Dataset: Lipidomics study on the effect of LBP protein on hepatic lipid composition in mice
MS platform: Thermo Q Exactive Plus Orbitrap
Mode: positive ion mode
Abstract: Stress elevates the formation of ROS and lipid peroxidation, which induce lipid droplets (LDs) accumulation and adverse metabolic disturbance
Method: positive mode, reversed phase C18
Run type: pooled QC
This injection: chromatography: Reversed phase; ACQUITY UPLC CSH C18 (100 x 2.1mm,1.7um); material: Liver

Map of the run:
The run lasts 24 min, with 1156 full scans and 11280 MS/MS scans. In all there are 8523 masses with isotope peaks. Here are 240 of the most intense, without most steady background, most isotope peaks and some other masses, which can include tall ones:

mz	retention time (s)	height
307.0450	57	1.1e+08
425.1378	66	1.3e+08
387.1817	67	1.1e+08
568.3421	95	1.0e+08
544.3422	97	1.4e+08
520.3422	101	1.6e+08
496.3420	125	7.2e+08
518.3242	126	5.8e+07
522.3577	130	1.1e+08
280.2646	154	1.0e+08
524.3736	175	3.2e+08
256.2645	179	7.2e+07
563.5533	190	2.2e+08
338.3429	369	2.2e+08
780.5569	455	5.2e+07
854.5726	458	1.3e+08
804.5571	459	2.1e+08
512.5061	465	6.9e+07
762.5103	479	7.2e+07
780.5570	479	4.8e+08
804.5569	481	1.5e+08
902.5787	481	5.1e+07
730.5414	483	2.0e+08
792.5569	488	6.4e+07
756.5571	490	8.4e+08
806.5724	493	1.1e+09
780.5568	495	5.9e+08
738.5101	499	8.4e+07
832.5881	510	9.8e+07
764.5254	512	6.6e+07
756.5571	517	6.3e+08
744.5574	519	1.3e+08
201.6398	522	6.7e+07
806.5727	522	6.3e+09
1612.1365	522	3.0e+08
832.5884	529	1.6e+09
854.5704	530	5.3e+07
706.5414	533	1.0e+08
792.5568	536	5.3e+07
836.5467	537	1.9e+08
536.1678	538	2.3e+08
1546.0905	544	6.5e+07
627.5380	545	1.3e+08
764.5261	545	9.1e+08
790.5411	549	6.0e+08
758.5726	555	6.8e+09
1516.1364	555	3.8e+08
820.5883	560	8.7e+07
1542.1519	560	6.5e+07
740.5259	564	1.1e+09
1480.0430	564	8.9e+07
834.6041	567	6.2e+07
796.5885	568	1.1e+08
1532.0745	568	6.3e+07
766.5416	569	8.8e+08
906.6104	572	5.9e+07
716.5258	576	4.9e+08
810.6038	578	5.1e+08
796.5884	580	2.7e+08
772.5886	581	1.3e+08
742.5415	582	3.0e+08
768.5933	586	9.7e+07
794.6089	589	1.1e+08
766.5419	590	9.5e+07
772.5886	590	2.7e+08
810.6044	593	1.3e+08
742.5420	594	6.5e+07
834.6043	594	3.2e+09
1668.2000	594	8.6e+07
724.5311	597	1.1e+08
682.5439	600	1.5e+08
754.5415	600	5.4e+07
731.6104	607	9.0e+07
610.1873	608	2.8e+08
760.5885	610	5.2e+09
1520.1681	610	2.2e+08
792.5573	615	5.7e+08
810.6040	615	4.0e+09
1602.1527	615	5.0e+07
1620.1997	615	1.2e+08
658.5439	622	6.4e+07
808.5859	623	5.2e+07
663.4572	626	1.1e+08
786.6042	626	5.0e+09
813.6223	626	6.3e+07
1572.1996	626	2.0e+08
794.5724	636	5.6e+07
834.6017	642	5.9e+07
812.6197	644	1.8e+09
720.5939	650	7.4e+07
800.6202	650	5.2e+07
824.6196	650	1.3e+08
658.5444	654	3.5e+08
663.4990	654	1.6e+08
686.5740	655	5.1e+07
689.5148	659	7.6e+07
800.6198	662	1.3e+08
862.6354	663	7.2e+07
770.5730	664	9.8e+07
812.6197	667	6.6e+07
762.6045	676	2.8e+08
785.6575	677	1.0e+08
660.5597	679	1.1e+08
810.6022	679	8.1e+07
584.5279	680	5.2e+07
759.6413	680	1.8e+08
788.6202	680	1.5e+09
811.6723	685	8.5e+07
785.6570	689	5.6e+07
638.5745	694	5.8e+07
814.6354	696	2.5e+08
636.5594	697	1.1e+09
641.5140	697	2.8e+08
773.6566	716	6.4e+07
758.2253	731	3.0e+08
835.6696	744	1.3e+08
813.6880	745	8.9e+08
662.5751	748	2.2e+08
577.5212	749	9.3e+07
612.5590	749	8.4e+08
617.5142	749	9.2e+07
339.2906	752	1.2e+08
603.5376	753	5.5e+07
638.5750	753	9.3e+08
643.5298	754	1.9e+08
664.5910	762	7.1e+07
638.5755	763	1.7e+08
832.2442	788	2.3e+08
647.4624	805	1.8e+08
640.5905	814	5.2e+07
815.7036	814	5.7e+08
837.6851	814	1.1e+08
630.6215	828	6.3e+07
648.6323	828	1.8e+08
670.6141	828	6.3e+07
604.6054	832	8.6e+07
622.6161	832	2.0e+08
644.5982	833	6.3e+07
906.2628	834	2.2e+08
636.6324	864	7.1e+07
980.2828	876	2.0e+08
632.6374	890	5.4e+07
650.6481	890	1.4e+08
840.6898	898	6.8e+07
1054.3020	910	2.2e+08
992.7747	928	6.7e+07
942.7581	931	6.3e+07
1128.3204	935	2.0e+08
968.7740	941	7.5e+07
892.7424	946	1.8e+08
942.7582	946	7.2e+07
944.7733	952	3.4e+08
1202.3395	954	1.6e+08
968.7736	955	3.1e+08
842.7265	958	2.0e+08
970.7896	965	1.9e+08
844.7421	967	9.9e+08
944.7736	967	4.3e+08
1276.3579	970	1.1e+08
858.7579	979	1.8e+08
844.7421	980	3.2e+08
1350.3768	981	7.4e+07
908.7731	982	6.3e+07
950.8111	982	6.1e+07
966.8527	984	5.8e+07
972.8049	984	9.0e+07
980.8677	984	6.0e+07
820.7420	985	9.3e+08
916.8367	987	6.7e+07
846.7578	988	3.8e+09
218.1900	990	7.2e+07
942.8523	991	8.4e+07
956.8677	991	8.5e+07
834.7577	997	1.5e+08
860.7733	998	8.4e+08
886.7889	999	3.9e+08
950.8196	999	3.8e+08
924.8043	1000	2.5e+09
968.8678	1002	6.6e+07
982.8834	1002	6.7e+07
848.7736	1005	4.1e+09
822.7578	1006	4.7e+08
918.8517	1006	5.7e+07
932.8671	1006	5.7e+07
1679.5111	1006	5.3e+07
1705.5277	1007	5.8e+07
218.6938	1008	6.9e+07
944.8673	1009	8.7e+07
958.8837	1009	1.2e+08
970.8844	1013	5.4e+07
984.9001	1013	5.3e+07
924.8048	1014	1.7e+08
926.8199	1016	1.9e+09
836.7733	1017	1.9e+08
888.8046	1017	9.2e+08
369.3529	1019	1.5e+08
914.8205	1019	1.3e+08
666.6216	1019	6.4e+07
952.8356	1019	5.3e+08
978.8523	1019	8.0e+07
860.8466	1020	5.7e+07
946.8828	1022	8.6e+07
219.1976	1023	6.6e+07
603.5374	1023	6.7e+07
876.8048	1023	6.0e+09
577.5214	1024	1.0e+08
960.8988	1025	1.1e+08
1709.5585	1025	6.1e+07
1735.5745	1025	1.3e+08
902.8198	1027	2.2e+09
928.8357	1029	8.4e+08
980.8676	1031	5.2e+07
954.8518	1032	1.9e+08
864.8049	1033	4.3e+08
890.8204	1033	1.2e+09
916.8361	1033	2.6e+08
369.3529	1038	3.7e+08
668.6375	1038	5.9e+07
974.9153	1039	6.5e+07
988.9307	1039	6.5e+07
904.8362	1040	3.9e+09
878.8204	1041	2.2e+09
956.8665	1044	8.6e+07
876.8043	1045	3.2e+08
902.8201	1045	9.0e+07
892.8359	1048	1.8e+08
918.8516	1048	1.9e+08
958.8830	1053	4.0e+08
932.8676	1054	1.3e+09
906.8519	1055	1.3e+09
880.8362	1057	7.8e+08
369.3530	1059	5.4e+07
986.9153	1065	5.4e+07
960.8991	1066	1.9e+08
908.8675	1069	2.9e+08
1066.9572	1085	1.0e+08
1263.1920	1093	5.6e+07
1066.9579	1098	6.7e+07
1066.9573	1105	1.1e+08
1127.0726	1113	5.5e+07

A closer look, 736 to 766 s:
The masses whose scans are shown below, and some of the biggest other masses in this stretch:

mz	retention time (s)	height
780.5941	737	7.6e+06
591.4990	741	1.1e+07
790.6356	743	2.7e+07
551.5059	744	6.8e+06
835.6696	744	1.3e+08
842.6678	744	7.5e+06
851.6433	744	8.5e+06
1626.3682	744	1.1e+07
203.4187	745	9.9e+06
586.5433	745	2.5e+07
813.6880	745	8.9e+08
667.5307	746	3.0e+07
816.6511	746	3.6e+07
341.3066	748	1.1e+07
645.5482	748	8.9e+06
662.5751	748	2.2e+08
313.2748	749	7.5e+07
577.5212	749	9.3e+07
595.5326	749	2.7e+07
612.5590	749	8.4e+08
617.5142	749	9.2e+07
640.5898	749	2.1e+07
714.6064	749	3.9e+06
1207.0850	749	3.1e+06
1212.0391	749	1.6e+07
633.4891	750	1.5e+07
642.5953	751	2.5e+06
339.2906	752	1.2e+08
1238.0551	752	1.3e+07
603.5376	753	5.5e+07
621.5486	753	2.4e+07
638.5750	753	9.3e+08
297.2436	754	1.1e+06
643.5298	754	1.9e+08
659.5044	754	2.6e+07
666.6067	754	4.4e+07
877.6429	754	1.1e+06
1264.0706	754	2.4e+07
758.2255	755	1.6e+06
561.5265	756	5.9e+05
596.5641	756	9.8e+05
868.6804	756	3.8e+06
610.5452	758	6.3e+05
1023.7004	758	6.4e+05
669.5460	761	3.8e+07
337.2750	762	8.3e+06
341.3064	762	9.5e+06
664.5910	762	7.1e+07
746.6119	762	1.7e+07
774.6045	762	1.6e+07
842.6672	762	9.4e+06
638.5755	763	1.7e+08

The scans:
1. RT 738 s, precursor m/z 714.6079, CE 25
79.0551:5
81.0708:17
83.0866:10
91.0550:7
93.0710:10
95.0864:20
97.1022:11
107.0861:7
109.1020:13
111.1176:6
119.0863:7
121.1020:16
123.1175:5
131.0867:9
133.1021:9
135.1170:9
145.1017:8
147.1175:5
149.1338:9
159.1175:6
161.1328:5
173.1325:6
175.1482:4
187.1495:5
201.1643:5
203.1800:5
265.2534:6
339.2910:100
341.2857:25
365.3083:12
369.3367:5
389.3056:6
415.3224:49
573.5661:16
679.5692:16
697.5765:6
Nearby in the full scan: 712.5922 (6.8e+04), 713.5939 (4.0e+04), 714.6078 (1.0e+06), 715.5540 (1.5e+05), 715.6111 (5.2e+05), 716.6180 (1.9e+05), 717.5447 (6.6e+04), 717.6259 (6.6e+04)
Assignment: diacylglycerol; DG 18:1_24:5; C45H76O5; [M+NH4]+. Chain lengths come from the fragments; sn-positions and double-bond positions are open.
Peaks:
79.0551 C6H7+
81.0708 C6H9+
83.0866 C6H11+
91.0550 C7H7+
93.0710 C7H9+
95.0864 C7H11+
97.1022 C7H13+
107.0861 C8H11+
109.1020 C8H13+
111.1176 C8H15+
119.0863 C9H11+
123.1175 C9H15+
131.0867 C10H11+
133.1021 C10H13+
135.1170 C10H15+
145.1017 C11H13+
147.1175 C11H15+
149.1338 C11H17+
159.1175 C12H15+
187.1495 C14H19+
339.2910 C21H39O3+
341.2857 C24H37O+
365.3083 C23H41O3+
415.3224 C27H43O3+
573.5661 C39H73O2+
679.5692 C45H75O4+ loss of H2O + NH3

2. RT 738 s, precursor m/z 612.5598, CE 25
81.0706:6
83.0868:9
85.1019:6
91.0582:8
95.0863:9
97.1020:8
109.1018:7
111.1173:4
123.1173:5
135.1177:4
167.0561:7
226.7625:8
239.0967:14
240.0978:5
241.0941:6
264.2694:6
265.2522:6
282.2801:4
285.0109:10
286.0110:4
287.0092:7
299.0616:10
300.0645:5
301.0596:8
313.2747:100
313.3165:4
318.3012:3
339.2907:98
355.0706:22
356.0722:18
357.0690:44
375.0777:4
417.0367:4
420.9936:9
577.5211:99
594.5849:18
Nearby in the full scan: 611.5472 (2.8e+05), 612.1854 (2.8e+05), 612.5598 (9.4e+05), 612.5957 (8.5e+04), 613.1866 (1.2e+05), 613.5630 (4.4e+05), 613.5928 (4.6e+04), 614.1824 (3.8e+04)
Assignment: Fragments are those of a diacylglycerol. Mass fits DG 16:0_18:1, C37H70O5, as [M+NH4]+. Chain lengths come from the fragments; sn-positions and double-bond positions are open.
Peaks:
81.0706 C6H9+
83.0868 C6H11+
85.1019 C6H13+
95.0863 C7H11+
97.1020 C7H13+
109.1018 C8H13+
123.1173 C9H15+

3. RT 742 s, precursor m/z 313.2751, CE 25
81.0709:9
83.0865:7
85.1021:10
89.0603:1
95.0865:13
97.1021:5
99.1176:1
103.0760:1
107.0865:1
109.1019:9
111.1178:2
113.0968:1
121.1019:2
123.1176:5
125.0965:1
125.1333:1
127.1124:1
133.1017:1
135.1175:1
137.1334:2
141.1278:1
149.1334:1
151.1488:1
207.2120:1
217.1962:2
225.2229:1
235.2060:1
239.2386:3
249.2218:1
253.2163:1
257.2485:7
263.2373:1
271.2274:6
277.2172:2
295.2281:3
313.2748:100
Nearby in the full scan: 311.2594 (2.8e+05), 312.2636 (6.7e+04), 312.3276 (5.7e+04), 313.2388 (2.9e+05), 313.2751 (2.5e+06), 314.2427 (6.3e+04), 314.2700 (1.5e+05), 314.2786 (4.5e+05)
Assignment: Ion formula C19H37O3+; adduct and structure open. May be an in-source fragment.
Peaks:
81.0709 C6H9+
83.0865 C6H11+
85.1021 C6H13+
95.0865 C7H11+
97.1021 C7H13+
99.1176 C7H15+
103.0760 C5H11O2+
107.0865 C8H11+
109.1019 C8H13+
111.1178 C8H15+
113.0968 C7H13O+
123.1176 C9H15+
125.0965 C8H13O+
125.1333 C9H17+
127.1124 C8H15O+
133.1017 C10H13+
135.1175 C10H15+
137.1334 C10H17+
141.1278 C9H17O+
149.1334 C11H17+
151.1488 C11H19+
207.2120 C15H27+
217.1962 C16H25+
225.2229 C15H29O+ loss of C4H8O2
239.2386 C16H31O+ loss of C3H6O2
313.2748 precursor

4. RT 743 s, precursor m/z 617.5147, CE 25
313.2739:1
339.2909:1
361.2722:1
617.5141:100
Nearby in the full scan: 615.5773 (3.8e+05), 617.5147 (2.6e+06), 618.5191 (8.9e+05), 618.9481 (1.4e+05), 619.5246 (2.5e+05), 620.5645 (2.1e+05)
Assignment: Elutes with scan 2, and the two masses fit one molecule, C37H70O5, as [M+NH4]+ there and [M+Na]+ here. The ion is then C37H70NaO5+.

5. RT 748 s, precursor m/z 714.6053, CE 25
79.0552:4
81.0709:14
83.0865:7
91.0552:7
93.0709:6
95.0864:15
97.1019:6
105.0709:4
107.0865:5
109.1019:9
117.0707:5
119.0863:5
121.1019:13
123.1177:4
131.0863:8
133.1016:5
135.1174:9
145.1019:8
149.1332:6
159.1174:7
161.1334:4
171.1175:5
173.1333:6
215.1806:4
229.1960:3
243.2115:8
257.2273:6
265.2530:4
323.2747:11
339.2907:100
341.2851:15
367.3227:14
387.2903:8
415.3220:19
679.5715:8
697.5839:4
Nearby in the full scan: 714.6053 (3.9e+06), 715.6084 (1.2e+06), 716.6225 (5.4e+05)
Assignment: diacylglycerol; DG 42:6; C45H76O5; [M+NH4]+.
Peaks:
81.0709 C6H9+
83.0865 C6H11+
91.0552 C7H7+
93.0709 C7H9+
95.0864 C7H11+
97.1019 C7H13+
105.0709 C8H9+
107.0865 C8H11+
109.1019 C8H13+
117.0707 C9H9+
119.0863 C9H11+
123.1177 C9H15+
131.0863 C10H11+
133.1016 C10H13+
135.1174 C10H15+
145.1019 C11H13+
149.1332 C11H17+
159.1174 C12H15+
161.1334 C12H17+
171.1175 C13H15+
173.1333 C13H17+
215.1806 C16H23+
323.2747 C24H35+
367.3227 C23H43O3+
679.5715 C45H75O4+ loss of H2O + NH3

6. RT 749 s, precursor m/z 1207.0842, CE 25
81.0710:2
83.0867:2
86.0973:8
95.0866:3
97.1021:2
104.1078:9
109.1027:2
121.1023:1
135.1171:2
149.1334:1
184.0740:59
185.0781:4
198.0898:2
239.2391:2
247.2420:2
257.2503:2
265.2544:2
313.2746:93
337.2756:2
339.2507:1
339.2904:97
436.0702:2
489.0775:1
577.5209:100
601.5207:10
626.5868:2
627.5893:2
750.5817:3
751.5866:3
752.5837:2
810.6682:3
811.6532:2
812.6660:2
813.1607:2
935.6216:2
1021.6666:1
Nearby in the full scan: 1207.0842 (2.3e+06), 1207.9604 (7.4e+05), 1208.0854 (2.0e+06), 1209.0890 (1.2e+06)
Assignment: Elutes with scan 2, and together they fit one molecule, C37H70O5, as [M+NH4]+ there and [2M+NH4]+ here. Going by this scan only: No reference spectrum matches. No formula scored well. Low-mass fragments fit 104.1078 C5H14NO+, 86.0973 C5H12N+.

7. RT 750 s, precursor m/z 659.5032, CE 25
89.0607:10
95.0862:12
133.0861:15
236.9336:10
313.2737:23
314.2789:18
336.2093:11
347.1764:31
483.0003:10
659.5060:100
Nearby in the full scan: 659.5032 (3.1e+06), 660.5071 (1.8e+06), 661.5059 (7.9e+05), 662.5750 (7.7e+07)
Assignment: Ion formula C39H72KO5+; adduct and structure open. Another ion of the same compound would help confirm this.

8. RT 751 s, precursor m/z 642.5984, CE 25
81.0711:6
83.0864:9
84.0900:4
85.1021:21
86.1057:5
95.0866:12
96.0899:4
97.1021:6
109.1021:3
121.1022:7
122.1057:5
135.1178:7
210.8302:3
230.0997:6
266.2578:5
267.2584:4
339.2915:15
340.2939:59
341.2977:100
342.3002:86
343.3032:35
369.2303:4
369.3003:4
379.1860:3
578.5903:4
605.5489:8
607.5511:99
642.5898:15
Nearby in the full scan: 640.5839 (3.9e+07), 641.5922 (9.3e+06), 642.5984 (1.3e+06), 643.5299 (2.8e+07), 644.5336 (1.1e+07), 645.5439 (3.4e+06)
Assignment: Ion formula probably C39H78NO5+. The selected precursor is its M+2 isotope peak.

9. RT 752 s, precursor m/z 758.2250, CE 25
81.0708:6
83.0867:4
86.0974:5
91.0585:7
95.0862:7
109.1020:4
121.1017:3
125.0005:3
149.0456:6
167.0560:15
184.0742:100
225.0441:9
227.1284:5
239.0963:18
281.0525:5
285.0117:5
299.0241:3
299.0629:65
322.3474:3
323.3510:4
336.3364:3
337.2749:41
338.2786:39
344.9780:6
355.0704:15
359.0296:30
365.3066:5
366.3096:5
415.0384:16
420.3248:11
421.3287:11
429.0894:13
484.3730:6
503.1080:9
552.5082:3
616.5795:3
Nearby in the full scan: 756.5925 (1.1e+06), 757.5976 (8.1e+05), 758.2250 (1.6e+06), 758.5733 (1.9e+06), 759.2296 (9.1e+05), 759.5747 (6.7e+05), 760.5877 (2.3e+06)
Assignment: Likely siloxane background ion. The spectrum may be mixed.

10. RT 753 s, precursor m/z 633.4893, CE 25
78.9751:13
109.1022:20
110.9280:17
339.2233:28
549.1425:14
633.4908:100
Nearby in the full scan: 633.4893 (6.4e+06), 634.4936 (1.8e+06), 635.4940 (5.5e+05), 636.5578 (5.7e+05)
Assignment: This mass peaks at the same time as that of scan 2, and the two masses fit one molecule, C37H70O5, as [M+NH4]+ there and [M+K]+ here. So this ion is probably C37H70KO5+.

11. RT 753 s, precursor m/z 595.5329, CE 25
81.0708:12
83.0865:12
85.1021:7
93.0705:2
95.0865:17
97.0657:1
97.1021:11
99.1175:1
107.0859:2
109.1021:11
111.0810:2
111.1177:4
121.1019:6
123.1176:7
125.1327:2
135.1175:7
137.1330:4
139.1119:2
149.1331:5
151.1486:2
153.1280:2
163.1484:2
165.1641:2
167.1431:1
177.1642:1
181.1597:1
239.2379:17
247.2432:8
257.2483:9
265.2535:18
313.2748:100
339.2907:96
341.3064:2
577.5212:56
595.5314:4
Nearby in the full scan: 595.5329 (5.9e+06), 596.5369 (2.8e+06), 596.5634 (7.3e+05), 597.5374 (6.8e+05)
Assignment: This mass peaks at the same time as that of scan 2, and together they fit one molecule, C37H70O5, as [M+NH4]+ there and [M+H]+ here. The ion is then C37H71O5+.

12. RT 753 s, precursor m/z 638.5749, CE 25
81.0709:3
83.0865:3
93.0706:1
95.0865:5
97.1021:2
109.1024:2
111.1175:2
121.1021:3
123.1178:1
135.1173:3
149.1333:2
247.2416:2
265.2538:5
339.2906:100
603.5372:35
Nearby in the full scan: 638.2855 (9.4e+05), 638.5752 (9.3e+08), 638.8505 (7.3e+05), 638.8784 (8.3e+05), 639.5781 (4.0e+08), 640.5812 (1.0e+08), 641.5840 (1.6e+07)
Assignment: Elutes with scan 7, and together they fit one molecule, C39H72O5, as [M+K]+ there and [M+NH4]+ here. [M+NH4]+ of DG 18:1_18:1, C39H72O5 (rule-based lipid annotation). Chain lengths come from the fragments; sn-positions and double-bond positions are open.
Peaks:
95.0865 C7H11+
265.2538 C18H33O+
603.5372 C39H71O4+ loss of H2O + NH3

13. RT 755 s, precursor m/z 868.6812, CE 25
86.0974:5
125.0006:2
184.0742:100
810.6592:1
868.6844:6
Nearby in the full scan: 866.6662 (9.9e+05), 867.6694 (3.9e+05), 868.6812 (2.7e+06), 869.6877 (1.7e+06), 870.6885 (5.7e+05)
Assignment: Likely formula C50H94NO8P ([M+H]+, ion C50H95NO8P+). Likely class: Glycerophospholipids.
Peaks:
86.0974 C5H12N+
184.0742 C5H15NO4P+
868.6844 precursor

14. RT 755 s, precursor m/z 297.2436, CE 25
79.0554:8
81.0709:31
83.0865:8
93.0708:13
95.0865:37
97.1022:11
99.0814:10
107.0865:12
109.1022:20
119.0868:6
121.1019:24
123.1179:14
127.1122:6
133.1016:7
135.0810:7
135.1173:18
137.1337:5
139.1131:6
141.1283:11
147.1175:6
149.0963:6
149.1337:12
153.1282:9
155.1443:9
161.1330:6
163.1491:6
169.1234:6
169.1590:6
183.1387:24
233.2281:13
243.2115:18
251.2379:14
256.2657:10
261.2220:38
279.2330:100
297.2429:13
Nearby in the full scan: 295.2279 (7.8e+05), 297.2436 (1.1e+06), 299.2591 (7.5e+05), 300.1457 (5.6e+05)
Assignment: Ion formula C18H33O3+; adduct and structure open.
Peaks:
79.0554 C6H7+
81.0709 C6H9+
83.0865 C6H11+
93.0708 C7H9+
95.0865 C7H11+
97.1022 C7H13+
99.0814 C6H11O+
107.0865 C8H11+
109.1022 C8H13+
119.0868 C9H11+
123.1179 C9H15+
127.1122 C8H15O+
133.1016 C10H13+
135.0810 C9H11O+
135.1173 C10H15+
137.1337 C10H17+
139.1131 C9H15O+
141.1283 C9H17O+
147.1175 C11H15+
149.1337 C11H17+
153.1282 C10H17O+
155.1443 C10H19O+
161.1330 C12H17+
163.1491 C12H19+
169.1234 C10H17O2+
183.1387 C11H19O2+
233.2281 C17H29+ loss of CH2O2 + H2O
279.2330 C18H31O2+ loss of H2O
297.2429 precursor

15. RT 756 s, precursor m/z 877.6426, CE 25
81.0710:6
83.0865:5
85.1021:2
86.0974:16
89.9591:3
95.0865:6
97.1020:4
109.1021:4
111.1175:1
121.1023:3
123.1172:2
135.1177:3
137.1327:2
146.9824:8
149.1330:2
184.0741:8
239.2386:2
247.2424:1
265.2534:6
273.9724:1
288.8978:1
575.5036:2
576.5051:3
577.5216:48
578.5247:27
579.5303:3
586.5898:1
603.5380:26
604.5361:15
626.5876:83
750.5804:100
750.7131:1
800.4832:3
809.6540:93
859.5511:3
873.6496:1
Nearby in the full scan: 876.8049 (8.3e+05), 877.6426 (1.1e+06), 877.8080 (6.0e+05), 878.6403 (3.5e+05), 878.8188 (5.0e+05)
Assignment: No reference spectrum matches. No formula scored well. Low-mass fragments fit 95.0865 C7H11+, 86.0974 C5H12N+, 81.0710 C6H9+.

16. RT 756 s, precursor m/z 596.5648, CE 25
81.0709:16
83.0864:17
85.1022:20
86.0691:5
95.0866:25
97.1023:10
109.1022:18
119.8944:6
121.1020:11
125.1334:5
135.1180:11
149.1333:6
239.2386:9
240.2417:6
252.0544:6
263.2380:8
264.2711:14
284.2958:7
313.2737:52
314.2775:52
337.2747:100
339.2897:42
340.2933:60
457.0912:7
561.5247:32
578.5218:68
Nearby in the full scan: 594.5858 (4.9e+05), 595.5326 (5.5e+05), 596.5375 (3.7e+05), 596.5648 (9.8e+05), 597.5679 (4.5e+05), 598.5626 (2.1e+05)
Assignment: Ion formula probably C37H74NO4+.

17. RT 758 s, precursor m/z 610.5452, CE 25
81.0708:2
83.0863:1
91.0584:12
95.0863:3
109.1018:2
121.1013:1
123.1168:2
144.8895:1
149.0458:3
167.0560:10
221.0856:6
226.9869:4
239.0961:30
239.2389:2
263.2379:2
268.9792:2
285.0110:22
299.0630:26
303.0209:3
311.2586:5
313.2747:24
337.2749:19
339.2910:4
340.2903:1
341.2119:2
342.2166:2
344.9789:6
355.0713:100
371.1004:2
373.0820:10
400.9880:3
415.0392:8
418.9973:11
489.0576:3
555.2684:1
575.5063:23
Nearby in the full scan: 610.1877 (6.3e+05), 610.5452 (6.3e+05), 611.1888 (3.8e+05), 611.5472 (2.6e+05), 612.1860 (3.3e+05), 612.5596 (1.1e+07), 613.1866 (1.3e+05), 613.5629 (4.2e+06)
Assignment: Likely siloxane background ion.

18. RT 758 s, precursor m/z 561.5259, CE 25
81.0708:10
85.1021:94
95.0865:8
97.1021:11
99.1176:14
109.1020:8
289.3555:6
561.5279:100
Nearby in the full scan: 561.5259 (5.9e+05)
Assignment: Ion formula probably C37H69O3+.
Peaks:
81.0708 C6H9+
85.1021 C6H13+
95.0865 C7H11+
97.1021 C7H13+
99.1176 C7H15+
109.1020 C8H13+
561.5279 precursor

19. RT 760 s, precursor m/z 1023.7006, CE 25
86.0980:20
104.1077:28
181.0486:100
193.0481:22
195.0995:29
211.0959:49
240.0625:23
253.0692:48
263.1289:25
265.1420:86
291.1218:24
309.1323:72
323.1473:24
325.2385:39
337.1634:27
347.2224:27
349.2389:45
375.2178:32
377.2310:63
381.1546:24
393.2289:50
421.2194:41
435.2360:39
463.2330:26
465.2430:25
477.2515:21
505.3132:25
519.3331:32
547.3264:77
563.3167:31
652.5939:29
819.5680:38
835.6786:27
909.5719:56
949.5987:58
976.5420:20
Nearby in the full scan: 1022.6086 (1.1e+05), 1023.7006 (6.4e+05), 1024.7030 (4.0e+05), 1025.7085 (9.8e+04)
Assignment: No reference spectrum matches. No formula scored well. Low-mass fragments fit 104.1077 C5H14NO+.

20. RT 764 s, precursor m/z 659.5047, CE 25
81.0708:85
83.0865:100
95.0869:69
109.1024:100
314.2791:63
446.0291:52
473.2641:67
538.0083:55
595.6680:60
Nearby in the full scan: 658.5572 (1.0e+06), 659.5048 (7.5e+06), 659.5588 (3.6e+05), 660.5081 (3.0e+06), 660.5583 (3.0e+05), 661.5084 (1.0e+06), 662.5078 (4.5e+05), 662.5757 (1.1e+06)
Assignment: Appears at about the same time as scan 12, and the two masses fit one molecule, C39H72O5, as [M+NH4]+ there and [M+K]+ here. That would make the ion C39H72KO5+.
Peaks:
81.0708 C6H9+
83.0865 C6H11+
95.0869 C7H11+
109.1024 C8H13+

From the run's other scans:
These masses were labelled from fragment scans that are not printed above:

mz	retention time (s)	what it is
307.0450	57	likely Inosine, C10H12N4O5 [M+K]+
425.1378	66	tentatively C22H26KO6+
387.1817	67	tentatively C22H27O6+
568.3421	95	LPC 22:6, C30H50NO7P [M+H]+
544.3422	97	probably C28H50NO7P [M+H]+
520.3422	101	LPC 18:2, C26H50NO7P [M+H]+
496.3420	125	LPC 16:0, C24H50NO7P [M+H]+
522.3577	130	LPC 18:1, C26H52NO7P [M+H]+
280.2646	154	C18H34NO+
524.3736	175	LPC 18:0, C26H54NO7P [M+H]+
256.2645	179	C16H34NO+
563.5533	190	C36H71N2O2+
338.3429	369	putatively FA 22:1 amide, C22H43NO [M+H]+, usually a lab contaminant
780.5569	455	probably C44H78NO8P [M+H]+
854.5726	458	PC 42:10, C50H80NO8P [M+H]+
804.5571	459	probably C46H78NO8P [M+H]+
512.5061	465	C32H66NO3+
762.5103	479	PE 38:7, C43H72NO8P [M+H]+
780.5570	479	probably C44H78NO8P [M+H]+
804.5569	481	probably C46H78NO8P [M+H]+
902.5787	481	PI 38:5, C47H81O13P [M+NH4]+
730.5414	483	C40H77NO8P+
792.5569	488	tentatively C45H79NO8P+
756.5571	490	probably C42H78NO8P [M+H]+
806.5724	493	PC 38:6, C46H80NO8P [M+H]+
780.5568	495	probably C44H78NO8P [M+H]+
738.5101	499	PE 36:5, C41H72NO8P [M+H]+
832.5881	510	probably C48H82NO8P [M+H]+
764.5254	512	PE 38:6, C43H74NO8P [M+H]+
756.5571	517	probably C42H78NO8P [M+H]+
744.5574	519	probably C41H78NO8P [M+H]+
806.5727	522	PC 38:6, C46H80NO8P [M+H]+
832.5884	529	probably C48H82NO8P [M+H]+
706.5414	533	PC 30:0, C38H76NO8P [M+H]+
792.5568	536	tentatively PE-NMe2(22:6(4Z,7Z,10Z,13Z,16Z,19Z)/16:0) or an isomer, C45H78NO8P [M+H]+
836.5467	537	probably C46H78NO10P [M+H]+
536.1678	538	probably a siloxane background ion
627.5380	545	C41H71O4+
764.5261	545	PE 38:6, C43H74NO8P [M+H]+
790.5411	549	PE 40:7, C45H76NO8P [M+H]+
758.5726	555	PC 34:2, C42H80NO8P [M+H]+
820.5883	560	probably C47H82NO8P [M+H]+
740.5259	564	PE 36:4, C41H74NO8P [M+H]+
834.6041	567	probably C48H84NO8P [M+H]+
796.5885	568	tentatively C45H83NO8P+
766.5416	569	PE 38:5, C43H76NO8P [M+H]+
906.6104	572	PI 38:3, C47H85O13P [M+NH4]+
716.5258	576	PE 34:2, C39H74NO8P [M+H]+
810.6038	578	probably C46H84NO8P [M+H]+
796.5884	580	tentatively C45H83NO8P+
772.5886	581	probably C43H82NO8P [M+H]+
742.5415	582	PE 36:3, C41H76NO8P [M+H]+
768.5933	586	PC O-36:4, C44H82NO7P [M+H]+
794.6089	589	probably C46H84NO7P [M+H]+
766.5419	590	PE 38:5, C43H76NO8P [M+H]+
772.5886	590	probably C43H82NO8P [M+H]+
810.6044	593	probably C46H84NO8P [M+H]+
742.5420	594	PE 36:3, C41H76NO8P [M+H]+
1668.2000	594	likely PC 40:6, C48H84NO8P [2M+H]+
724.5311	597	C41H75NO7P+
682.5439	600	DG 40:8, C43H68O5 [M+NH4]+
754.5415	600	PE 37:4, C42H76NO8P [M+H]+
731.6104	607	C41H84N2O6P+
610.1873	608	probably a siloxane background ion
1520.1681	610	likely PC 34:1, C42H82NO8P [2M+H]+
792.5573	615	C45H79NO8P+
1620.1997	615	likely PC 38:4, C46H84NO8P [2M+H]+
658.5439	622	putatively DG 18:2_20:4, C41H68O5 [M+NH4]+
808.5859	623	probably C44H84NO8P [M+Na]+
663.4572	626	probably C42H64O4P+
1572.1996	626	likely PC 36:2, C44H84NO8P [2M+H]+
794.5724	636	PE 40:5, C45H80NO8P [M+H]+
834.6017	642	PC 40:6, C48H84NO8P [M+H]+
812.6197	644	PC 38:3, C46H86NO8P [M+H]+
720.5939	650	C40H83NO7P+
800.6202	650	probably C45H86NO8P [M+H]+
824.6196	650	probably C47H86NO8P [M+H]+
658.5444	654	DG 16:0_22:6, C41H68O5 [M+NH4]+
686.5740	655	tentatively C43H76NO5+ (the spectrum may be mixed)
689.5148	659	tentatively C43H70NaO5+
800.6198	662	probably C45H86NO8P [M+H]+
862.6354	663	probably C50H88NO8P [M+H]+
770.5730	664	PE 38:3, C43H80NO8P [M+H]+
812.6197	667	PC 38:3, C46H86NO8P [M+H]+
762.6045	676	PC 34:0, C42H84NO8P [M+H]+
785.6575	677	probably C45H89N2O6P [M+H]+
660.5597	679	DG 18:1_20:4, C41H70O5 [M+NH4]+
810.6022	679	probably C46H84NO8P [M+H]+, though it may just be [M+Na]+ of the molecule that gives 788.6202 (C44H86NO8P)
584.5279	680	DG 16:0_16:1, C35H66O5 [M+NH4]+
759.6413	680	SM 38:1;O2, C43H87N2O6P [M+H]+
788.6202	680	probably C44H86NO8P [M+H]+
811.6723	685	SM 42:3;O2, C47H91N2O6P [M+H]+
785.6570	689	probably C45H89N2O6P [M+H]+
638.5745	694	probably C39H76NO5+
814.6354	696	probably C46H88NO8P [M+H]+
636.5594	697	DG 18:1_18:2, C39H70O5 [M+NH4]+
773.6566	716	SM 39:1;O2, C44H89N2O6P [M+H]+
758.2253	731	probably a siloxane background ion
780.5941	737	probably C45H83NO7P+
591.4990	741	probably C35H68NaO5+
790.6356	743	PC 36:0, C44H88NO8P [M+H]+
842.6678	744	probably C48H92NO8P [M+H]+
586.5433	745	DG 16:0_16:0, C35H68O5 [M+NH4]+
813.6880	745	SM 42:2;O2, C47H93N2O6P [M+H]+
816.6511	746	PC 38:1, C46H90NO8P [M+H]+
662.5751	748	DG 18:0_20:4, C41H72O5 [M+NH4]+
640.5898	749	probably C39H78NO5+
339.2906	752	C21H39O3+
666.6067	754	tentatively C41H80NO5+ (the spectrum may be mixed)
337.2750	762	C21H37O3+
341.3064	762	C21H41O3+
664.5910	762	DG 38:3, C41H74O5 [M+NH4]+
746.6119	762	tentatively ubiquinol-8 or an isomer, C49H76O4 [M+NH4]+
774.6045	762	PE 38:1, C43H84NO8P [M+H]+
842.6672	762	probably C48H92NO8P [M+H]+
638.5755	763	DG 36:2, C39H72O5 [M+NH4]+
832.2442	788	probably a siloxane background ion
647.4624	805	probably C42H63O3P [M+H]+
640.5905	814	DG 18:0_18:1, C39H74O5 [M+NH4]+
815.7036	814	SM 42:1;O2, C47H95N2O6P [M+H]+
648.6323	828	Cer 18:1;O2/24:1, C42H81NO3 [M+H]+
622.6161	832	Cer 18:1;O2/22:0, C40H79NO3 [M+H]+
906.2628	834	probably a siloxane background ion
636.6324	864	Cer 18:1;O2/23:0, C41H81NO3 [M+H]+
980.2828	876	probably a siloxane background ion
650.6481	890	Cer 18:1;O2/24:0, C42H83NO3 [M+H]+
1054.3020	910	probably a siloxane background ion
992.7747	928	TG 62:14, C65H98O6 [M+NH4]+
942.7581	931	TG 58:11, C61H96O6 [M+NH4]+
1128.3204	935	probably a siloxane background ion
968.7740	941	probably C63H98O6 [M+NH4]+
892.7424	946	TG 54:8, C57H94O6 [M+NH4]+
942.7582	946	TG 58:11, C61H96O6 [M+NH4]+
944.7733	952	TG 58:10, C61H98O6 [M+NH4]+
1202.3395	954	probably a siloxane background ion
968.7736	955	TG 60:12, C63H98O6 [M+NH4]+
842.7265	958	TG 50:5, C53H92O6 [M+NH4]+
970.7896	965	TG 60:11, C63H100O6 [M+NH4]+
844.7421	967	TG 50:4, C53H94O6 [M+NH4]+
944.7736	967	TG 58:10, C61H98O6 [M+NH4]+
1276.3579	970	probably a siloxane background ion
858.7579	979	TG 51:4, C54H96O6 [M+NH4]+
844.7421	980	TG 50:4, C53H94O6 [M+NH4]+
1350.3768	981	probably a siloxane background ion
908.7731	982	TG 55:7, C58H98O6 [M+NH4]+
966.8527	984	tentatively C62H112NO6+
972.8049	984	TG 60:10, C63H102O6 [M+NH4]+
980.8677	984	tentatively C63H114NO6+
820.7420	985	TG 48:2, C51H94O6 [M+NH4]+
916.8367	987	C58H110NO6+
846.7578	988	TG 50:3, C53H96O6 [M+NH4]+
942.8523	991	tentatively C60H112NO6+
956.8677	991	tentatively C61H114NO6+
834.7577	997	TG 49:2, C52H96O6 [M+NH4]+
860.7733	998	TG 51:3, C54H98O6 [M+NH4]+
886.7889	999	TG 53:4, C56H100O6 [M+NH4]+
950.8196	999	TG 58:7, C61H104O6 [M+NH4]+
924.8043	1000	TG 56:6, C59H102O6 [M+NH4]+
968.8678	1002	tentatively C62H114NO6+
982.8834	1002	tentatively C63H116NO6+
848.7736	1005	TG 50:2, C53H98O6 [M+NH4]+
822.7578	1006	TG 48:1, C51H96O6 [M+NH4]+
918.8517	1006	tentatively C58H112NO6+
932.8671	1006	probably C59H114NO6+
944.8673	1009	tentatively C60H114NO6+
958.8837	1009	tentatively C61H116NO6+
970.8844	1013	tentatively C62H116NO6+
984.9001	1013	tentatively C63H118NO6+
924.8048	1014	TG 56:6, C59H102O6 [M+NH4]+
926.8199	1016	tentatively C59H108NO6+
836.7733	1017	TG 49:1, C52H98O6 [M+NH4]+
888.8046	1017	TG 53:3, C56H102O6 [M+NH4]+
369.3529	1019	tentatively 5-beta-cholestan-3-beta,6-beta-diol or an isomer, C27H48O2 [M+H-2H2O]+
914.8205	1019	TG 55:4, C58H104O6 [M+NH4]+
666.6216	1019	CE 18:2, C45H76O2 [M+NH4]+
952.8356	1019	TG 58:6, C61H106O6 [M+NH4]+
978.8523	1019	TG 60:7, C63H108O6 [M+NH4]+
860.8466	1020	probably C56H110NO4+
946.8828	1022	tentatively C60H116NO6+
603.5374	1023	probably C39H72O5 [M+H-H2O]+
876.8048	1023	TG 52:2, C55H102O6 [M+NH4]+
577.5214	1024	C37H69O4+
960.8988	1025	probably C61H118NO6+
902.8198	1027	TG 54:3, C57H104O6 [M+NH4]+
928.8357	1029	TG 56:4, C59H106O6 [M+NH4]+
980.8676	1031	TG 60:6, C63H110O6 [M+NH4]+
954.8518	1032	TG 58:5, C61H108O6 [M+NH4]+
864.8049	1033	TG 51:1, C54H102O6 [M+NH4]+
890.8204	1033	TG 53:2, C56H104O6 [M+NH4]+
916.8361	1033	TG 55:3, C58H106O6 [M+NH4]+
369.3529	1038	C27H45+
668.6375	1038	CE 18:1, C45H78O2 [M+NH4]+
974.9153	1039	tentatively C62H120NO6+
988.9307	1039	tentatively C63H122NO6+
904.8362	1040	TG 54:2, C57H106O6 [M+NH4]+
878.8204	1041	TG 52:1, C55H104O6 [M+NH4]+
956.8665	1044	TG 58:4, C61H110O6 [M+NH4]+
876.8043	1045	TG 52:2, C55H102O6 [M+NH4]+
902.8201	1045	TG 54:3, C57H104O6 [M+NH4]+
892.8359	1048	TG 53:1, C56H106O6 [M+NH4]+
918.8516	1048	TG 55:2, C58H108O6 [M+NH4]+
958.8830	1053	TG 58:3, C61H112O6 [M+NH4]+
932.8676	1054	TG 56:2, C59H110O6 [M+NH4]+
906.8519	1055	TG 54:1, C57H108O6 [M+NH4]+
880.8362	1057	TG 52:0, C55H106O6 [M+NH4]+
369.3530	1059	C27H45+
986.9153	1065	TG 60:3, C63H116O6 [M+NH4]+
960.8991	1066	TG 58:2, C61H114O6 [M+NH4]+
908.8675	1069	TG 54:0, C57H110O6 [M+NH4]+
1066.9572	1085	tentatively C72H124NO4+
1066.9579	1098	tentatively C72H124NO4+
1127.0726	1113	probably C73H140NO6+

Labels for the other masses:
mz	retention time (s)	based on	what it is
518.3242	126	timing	probably [M+Na]+ of the molecule that gives 496.3420 (LPC 16:0)
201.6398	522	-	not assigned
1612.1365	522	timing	probably [2M+H]+ of the molecule that gives 806.5727 (PC 38:6)
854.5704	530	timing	probably [M+Na]+ of the molecule that gives 832.5884 (C48H82NO8P)
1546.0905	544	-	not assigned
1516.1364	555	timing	probably [2M+H]+ of the molecule that gives 758.5726 (PC 34:2)
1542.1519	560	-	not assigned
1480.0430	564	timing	probably [2M+H]+ of the molecule that gives 740.5259 (PE 36:4)
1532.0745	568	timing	probably [2M+H]+ of the molecule that gives 766.5416 (PE 38:5)
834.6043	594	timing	probably [M+H]+ of the molecule that gives 1668.2000 (likely PC 40:6)
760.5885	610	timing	probably [M+H]+ of the molecule that gives 1520.1681 (likely PC 34:1)
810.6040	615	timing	probably [M+H]+ of the molecule that gives 1620.1997 (likely PC 38:4)
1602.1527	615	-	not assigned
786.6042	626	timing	probably [M+H]+ of the molecule that gives 1572.1996 (likely PC 36:2)
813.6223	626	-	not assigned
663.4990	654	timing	probably [M+Na]+ of the molecule that gives 658.5444 (DG 16:0_22:6)
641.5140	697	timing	probably [M+Na]+ of the molecule that gives 636.5594 (DG 18:1_18:2)
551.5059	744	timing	probably [M+H-H2O]+ of the molecule that gives 586.5433 (DG 16:0_16:0)
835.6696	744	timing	probably [M+Na]+ of the molecule that gives 813.6880 (SM 42:2;O2)
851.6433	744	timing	probably [M+K]+ of the molecule that gives 813.6880 (SM 42:2;O2)
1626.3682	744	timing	probably [2M+H]+ of the molecule that gives 813.6880 (SM 42:2;O2)
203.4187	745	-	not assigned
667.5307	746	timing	probably [M+Na]+ of the molecule that gives 662.5751 (DG 18:0_20:4)
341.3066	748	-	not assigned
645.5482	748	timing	probably [M+H]+ of the molecule that gives 662.5751 (DG 18:0_20:4)
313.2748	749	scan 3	C19H37O3+
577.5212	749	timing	probably [M+H-H2O]+ of the molecule that gives 612.5590 (DG 16:0_18:1)
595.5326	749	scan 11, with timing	probably [M+H]+ of the molecule that gives 612.5590 (DG 16:0_18:1)
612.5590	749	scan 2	DG 16:0_18:1, C37H70O5 [M+NH4]+
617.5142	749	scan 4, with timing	probably [M+Na]+ of the molecule that gives 612.5590 (DG 16:0_18:1)
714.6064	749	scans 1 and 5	DG 18:1_24:5, C45H76O5 [M+NH4]+
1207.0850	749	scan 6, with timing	probably [2M+NH4]+ of the molecule that gives 612.5590 (DG 16:0_18:1)
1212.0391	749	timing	probably [2M+Na]+ of the molecule that gives 612.5590 (DG 16:0_18:1)
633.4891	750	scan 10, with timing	probably [M+K]+ of the molecule that gives 612.5590 (DG 16:0_18:1)
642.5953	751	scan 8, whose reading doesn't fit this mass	not assigned
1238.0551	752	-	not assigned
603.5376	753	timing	probably [M+H-H2O]+ of the molecule that gives 638.5750 (DG 18:1_18:1)
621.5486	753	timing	probably [M+H]+ of the molecule that gives 638.5750 (DG 18:1_18:1)
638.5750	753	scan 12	DG 18:1_18:1, C39H72O5 [M+NH4]+
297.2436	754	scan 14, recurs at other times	C18H33O3+ (perhaps background, or a peak's tail)
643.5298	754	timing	probably [M+Na]+ of the molecule that gives 638.5750 (DG 18:1_18:1)
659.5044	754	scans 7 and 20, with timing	probably [M+K]+ of the molecule that gives 638.5750 (DG 18:1_18:1)
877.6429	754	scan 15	not assigned
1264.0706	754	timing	probably [2M+Na]+ of the molecule that gives 638.5750 (DG 18:1_18:1)
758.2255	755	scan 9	probably a siloxane background ion
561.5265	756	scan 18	tentatively C37H69O3+
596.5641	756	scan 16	tentatively C37H74NO4+
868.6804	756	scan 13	probably C50H94NO8P [M+H]+
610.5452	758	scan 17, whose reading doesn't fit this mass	not assigned
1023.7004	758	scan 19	not assigned
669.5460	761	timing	probably [M+Na]+ of the molecule that gives 664.5910 (DG 38:3)
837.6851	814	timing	probably [M+Na]+ of the molecule that gives 815.7036 (SM 42:1;O2)
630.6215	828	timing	probably [M+H-H2O]+ of the molecule that gives 648.6323 (Cer 18:1;O2/24:1)
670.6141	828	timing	probably [M+Na]+ of the molecule that gives 648.6323 (Cer 18:1;O2/24:1)
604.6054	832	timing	probably [M+H-H2O]+ of the molecule that gives 622.6161 (Cer 18:1;O2/22:0)
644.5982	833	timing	probably [M+Na]+ of the molecule that gives 622.6161 (Cer 18:1;O2/22:0)
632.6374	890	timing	probably [M+H-H2O]+ of the molecule that gives 650.6481 (Cer 18:1;O2/24:0)
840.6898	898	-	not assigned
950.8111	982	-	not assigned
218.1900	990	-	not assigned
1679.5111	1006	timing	probably [2M+NH4]+ of the molecule that gives 848.7736 (TG 50:2)
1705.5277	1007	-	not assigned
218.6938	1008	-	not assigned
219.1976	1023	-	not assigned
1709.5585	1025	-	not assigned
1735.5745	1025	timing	probably [2M+NH4]+ of the molecule that gives 876.8048 (TG 52:2)
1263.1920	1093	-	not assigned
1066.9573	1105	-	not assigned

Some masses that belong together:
- At 125 s, 2 masses probably come from one molecule, LPC 16:0 (C24H50NO7P): 496.3420 [M+H]+ and 518.3242 [M+Na]+.
- At 522 s, 2 masses probably come from one molecule, PC 38:6 (C46H80NO8P): 806.5727 [M+H]+ and 1612.1365 [2M+H]+.
- At 529 s, 2 masses probably come from one molecule, C48H82NO8P: 832.5884 [M+H]+ and 854.5704 [M+Na]+.
- At 555 s, 2 masses probably come from one molecule, PC 34:2 (C42H80NO8P): 758.5726 [M+H]+ and 1516.1364 [2M+H]+.
- At 564 s, 2 masses probably come from one molecule, PE 36:4 (C41H74NO8P): 740.5259 [M+H]+ and 1480.0430 [2M+H]+.
- At 569 s, 2 masses probably come from one molecule, PE 38:5 (C43H76NO8P): 766.5416 [M+H]+ and 1532.0745 [2M+H]+.
- At 594 s, 2 masses probably come from one molecule, likely PC 40:6 (C48H84NO8P): 1668.2000 [2M+H]+ and 834.6043 [M+H]+.
- At 610 s, 2 masses probably come from one molecule, likely PC 34:1 (C42H82NO8P): 1520.1681 [2M+H]+ and 760.5885 [M+H]+.
- At 615 s, 2 masses probably come from one molecule, likely PC 38:4 (C46H84NO8P): 1620.1997 [2M+H]+ and 810.6040 [M+H]+.
- At 626 s, 2 masses probably come from one molecule, likely PC 36:2 (C44H84NO8P): 1572.1996 [2M+H]+ and 786.6042 [M+H]+.
- At 654 s, 2 masses probably come from one molecule, DG 16:0_22:6 (C41H68O5): 658.5444 [M+NH4]+ and 663.4990 [M+Na]+.
- At 697 s, 2 masses probably come from one molecule, DG 18:1_18:2 (C39H70O5): 636.5594 [M+NH4]+ and 641.5140 [M+Na]+.
- At 745 s, 4 masses probably come from one molecule, SM 42:2;O2 (C47H93N2O6P): 813.6880 [M+H]+, 835.6696 [M+Na]+, 851.6433 [M+K]+ and 1626.3682 [2M+H]+.
- At 745 s, 2 masses probably come from one molecule, DG 16:0_16:0 (C35H68O5): 586.5433 [M+NH4]+ and 551.5059 [M+H-H2O]+.
- At 748 s, 3 masses probably come from one molecule, DG 18:0_20:4 (C41H72O5): 662.5751 [M+NH4]+, 645.5482 [M+H]+ and 667.5307 [M+Na]+.
- At 749 s, 7 masses probably come from one molecule, DG 16:0_18:1 (C37H70O5): 612.5590 [M+NH4]+, 595.5326 [M+H]+, 617.5142 [M+Na]+, 633.4891 [M+K]+, 577.5212 [M+H-H2O]+, 1212.0391 [2M+Na]+ and 1207.0850 [2M+NH4]+.
- At 753 s, 6 masses probably come from one molecule, DG 18:1_18:1 (C39H72O5): 638.5750 [M+NH4]+, 621.5486 [M+H]+, 643.5298 [M+Na]+, 659.5044 [M+K]+, 603.5376 [M+H-H2O]+ and 1264.0706 [2M+Na]+.
- At 762 s, 2 masses probably come from one molecule, DG 38:3 (C41H74O5): 664.5910 [M+NH4]+ and 669.5460 [M+Na]+.
- At 814 s, 2 masses probably come from one molecule, SM 42:1;O2 (C47H95N2O6P): 815.7036 [M+H]+ and 837.6851 [M+Na]+.
- At 828 s, 3 masses probably come from one molecule, Cer 18:1;O2/24:1 (C42H81NO3): 648.6323 [M+H]+, 670.6141 [M+Na]+ and 630.6215 [M+H-H2O]+.
- At 832 s, 3 masses probably come from one molecule, Cer 18:1;O2/22:0 (C40H79NO3): 622.6161 [M+H]+, 644.5982 [M+Na]+ and 604.6054 [M+H-H2O]+.
- At 890 s, 2 masses probably come from one molecule, Cer 18:1;O2/24:0 (C42H83NO3): 650.6481 [M+H]+ and 632.6374 [M+H-H2O]+.
- At 1005 s, 2 masses probably come from one molecule, TG 50:2 (C53H98O6): 848.7736 [M+NH4]+ and 1679.5111 [2M+NH4]+.
- At 1023 s, 2 masses probably come from one molecule, TG 52:2 (C55H102O6): 876.8048 [M+NH4]+ and 1735.5745 [2M+NH4]+.